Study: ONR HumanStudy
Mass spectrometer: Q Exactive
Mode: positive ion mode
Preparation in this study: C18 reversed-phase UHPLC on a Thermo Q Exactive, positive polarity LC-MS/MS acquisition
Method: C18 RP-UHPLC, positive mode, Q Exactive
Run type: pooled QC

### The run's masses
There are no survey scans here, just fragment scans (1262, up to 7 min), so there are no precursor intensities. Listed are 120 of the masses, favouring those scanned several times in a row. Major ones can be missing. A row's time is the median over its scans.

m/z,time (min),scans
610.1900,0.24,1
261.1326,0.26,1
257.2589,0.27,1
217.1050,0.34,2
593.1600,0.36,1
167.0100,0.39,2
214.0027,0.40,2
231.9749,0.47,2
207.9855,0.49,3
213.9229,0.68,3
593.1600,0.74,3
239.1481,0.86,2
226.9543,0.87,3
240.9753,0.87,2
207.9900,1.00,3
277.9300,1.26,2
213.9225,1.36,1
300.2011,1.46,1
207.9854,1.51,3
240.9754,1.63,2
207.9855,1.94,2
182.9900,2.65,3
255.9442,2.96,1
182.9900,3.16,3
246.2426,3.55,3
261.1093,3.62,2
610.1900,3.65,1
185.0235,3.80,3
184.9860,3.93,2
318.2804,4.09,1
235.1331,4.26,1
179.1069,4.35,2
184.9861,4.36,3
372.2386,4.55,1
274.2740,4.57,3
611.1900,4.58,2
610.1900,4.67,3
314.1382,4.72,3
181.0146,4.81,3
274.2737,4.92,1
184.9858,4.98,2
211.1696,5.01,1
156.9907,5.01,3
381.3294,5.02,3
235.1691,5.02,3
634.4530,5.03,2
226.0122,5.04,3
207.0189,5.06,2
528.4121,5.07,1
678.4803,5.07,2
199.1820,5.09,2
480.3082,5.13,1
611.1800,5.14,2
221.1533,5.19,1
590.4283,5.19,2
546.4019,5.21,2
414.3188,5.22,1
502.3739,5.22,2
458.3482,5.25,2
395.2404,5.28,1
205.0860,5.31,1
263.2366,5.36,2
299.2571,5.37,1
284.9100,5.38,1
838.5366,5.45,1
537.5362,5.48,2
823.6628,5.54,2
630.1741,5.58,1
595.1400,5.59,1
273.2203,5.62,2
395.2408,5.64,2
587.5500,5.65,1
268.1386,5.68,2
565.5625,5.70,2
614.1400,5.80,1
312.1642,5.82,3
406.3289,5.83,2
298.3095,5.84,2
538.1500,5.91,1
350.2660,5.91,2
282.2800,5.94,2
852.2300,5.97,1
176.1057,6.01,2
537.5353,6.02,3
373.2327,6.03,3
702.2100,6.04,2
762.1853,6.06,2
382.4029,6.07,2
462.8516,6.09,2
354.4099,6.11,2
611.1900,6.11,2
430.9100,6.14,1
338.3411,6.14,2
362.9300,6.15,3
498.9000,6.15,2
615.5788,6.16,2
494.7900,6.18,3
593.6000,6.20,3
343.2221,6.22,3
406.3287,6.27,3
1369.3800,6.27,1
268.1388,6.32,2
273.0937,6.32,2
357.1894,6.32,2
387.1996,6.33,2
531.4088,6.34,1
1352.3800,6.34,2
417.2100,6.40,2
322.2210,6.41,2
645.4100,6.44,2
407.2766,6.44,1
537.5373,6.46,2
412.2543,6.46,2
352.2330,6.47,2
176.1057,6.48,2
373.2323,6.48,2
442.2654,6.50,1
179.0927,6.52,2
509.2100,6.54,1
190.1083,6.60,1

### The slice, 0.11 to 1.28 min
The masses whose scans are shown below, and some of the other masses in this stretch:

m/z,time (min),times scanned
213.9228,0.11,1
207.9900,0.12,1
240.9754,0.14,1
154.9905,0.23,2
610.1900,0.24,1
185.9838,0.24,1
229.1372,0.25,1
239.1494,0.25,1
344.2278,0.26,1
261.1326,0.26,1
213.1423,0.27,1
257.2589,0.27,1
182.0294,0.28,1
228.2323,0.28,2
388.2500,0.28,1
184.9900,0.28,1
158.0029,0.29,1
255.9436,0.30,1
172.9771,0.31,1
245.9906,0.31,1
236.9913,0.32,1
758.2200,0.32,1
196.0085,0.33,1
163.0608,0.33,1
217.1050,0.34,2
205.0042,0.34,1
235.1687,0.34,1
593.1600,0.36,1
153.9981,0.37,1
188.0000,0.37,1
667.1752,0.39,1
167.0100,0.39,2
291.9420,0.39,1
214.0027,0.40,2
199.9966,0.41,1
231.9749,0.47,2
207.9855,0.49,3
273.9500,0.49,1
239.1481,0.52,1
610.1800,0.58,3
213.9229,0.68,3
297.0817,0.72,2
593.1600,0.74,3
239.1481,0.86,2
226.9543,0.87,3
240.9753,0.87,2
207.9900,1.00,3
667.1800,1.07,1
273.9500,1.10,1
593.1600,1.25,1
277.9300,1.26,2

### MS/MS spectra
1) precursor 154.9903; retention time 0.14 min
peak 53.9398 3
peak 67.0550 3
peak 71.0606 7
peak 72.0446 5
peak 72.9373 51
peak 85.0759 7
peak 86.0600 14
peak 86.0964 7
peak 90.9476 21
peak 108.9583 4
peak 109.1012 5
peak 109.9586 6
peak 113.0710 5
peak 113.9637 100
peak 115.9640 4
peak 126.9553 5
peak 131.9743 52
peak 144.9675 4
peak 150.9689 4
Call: Reads as inorganic or metal-containing ion.

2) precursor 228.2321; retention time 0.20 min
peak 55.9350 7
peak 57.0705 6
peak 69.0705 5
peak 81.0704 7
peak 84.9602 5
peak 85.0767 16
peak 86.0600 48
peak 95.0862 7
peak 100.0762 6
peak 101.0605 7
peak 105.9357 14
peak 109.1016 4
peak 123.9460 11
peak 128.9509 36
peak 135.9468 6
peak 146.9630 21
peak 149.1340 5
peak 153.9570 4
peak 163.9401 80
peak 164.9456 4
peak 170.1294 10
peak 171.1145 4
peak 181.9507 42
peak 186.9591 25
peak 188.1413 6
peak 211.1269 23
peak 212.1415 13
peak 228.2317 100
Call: No confident match or formula.

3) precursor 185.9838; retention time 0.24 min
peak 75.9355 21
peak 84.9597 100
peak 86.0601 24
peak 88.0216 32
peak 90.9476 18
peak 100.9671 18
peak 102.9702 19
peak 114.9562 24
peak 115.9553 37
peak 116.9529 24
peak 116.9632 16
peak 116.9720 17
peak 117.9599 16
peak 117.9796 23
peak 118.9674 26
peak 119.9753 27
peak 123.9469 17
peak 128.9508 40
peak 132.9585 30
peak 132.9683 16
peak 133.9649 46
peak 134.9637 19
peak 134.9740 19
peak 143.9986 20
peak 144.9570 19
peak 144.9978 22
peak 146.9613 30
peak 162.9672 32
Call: Reads as inorganic or metal-containing ion.

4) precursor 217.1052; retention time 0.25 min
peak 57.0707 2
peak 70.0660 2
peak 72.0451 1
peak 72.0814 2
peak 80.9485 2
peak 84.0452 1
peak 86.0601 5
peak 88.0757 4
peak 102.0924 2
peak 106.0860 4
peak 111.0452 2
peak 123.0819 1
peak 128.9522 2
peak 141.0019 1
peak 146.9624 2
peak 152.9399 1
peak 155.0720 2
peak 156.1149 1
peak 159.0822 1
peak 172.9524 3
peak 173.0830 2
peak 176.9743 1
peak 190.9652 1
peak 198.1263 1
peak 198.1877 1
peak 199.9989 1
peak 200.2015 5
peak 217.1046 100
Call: Not annotated.

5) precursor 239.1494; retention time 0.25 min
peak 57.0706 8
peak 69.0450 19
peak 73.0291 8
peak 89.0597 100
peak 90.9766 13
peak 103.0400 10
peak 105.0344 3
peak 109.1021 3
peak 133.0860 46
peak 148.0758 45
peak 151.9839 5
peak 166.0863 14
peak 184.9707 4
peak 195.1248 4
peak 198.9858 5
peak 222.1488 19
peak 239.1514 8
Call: Tentatively pentaethylene glycol, OCCOCCOCCOCCOCCO (C10H22O6, [M+H]+).
Assigned peaks: m/z 57.0706 C4H9+; m/z 73.0291 C3H5O2+; m/z 89.0597 C4H9O2+; m/z 103.0400 C4H7O3+; m/z 133.0860 C6H13O3+; m/z 239.1514 C10H23O6+ (precursor)

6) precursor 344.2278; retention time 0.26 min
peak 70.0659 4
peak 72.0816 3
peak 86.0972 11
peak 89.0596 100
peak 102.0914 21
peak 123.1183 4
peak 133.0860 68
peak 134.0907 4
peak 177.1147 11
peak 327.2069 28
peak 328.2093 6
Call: The ion is C14H34NO8+.
Assigned peaks: m/z 89.0596 C4H9O2+; m/z 133.0860 C6H13O3+

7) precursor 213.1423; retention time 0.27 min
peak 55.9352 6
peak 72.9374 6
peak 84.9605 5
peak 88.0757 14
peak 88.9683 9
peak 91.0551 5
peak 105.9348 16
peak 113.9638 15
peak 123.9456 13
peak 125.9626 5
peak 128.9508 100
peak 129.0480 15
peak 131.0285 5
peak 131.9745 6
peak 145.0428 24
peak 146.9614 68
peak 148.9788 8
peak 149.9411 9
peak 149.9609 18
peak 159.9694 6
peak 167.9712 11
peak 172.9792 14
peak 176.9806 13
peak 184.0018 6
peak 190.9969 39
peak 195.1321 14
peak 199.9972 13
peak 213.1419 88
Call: Losses from the precursor: H2O to 195.1321.

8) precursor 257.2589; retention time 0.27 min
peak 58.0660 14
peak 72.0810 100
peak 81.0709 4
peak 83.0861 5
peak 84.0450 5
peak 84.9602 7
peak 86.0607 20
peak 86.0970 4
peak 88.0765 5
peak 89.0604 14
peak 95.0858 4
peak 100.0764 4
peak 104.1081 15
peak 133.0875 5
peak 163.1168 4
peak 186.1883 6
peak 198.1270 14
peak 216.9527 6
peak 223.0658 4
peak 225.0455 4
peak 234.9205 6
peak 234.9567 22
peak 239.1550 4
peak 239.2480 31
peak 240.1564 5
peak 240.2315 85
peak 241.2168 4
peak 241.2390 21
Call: Ion C15H33N2O+, likely [M+H]+ of C15H32N2O; structure open.
Assigned peaks: m/z 58.0660 C3H8N+; m/z 72.0810 C4H10N+; m/z 81.0709 C6H9+; m/z 83.0861 C6H11+; m/z 84.0450 C4H6NO+; m/z 86.0607 C4H8NO+; m/z 86.0970 C5H12N+; m/z 88.0765 C4H10NO+; m/z 95.0858 C7H11+; m/z 104.1081 C5H14NO+; m/z 239.2480 C15H31N2+ (H2O lost); m/z 240.2315 C15H30NO+ (NH3 lost)

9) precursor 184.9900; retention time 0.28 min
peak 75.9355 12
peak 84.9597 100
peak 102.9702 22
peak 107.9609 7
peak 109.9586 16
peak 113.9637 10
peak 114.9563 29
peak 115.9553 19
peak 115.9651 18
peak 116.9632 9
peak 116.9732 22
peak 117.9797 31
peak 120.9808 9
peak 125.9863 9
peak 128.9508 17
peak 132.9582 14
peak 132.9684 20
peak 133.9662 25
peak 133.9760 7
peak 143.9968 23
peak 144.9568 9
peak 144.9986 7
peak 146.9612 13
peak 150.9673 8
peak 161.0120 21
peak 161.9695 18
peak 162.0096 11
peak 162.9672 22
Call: Losses from the precursor: C2H5NO2 to 109.9586.

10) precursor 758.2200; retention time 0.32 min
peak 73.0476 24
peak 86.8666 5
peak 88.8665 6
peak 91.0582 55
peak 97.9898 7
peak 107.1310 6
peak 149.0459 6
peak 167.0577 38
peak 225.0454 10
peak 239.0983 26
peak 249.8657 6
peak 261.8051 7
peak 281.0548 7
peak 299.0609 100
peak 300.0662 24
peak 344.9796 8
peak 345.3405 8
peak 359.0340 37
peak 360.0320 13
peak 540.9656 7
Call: Reads as siloxane background ion.

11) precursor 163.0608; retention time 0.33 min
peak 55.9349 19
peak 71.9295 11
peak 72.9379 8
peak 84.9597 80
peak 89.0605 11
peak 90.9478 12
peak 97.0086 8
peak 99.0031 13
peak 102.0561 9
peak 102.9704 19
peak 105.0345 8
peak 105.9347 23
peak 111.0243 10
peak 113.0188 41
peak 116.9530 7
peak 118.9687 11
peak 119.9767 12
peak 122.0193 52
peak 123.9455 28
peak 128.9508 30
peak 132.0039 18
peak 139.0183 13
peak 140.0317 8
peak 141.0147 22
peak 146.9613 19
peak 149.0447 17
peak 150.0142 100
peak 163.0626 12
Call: Losses from the precursor: C2H2O3 to 89.0605.

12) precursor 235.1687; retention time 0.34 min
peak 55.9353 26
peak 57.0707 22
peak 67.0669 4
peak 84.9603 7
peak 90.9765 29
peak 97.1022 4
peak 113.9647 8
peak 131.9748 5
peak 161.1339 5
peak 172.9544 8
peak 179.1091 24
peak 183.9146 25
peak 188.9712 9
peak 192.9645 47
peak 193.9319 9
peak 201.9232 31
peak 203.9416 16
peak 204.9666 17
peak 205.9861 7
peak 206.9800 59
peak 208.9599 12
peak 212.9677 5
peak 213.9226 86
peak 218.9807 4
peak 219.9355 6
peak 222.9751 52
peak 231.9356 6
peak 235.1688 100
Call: No confident match or formula.

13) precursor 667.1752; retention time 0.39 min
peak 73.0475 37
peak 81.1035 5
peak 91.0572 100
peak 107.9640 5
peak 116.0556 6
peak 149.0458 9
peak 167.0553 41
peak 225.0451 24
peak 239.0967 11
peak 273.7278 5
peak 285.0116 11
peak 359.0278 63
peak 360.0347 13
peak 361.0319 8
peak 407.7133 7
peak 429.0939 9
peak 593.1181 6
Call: Reads as siloxane background ion.

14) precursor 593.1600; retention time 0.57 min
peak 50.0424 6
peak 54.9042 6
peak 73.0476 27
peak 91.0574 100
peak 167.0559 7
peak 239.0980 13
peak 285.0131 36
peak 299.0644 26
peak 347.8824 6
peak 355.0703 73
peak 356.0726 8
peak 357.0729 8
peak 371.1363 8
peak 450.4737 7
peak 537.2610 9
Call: Reads as siloxane background ion.

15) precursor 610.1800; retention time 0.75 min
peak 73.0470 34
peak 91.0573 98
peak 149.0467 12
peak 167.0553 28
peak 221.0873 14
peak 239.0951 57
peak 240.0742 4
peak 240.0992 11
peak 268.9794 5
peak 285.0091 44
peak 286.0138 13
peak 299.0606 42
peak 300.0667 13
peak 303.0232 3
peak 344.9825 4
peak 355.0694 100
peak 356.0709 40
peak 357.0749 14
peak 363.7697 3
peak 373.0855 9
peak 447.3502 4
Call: Reads as siloxane background ion.

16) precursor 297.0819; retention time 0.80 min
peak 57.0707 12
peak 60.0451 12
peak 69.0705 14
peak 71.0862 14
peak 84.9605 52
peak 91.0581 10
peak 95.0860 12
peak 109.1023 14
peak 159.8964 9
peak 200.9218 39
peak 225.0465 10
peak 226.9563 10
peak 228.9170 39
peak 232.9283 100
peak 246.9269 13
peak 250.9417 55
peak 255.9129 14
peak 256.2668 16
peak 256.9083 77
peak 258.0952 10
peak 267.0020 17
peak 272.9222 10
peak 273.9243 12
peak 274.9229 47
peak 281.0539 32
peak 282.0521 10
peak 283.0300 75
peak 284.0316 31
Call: Unknown.

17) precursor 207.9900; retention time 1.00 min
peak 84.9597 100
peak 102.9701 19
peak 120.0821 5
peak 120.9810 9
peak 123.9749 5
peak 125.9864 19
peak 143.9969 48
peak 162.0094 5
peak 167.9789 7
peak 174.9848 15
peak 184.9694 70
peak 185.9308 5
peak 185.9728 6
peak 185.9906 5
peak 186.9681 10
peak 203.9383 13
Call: Reads as inorganic or metal-containing ion.

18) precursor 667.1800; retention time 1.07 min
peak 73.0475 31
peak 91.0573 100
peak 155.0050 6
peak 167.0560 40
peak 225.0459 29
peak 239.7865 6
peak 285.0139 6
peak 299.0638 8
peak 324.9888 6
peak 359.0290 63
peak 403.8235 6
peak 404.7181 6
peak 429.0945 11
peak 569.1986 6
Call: Reads as siloxane background ion.

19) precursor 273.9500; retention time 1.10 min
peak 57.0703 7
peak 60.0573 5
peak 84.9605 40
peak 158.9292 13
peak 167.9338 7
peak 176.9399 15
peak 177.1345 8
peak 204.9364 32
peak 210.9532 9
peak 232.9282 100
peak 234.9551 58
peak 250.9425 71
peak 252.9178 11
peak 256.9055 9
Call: Reads as inorganic or metal-containing ion.

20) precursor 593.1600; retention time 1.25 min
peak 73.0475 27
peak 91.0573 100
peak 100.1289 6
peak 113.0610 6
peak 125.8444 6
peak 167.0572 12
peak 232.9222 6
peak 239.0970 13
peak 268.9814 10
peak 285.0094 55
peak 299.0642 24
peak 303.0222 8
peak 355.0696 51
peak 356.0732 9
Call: Reads as siloxane background ion.

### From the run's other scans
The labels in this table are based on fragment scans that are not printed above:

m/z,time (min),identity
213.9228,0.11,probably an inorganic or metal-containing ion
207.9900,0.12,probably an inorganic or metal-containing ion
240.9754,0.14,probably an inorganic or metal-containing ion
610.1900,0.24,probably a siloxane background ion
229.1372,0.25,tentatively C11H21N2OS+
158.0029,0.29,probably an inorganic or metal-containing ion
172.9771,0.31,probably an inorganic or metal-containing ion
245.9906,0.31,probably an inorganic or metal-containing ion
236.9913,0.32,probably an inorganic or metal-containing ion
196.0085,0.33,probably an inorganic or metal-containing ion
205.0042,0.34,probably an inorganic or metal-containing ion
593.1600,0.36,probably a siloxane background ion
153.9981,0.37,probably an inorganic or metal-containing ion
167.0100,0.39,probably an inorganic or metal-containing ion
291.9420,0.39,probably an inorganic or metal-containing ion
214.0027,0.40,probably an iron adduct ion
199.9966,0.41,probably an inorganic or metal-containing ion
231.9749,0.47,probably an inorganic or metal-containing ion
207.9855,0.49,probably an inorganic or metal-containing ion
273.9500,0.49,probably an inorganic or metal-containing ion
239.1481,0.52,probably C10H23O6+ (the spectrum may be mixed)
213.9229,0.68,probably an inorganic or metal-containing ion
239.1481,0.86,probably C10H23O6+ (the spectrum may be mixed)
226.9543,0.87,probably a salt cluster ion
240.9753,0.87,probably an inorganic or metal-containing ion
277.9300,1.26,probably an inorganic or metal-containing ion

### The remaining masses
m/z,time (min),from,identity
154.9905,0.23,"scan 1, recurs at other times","probably an inorganic or metal-containing ion (perhaps background, or a peak's tail)"
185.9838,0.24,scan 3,probably an inorganic or metal-containing ion
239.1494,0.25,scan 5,"tentatively pentaethylene glycol, C10H22O6 [M+H]+, usually a lab contaminant"
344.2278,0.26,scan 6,C14H34NO8+
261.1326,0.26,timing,"probably [M+Na]+ of the molecule that gives 239.1494 (tentatively pentaethylene glycol), usually a lab contaminant"
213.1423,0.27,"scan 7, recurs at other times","no label (perhaps background, or a peak's tail)"
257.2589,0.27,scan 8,probably C15H32N2O [M+H]+
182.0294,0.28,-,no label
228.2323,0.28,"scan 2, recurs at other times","no label (perhaps background, or a peak's tail)"
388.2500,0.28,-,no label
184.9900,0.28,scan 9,no label
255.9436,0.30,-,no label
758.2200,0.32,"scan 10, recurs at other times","probably a siloxane background ion (perhaps background, or a peak's tail)"
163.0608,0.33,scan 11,no label
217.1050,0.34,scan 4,no label
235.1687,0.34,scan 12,no label
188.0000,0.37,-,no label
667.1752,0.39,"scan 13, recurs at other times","probably a siloxane background ion (perhaps background, or a peak's tail)"
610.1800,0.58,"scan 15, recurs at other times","probably a siloxane background ion (perhaps background, or a peak's tail)"
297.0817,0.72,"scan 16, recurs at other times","no label (perhaps background, or a peak's tail)"
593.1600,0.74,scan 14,probably a siloxane background ion
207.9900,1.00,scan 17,probably an inorganic or metal-containing ion
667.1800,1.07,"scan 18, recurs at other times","probably a siloxane background ion (perhaps background, or a peak's tail)"
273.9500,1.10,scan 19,probably an inorganic or metal-containing ion
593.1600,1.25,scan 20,probably a siloxane background ion

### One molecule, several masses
- At 0.25 min, 2 masses probably come from one molecule, tentatively pentaethylene glycol (C10H22O6), usually a lab contaminant: 239.1494 [M+H]+ and 261.1326 [M+Na]+.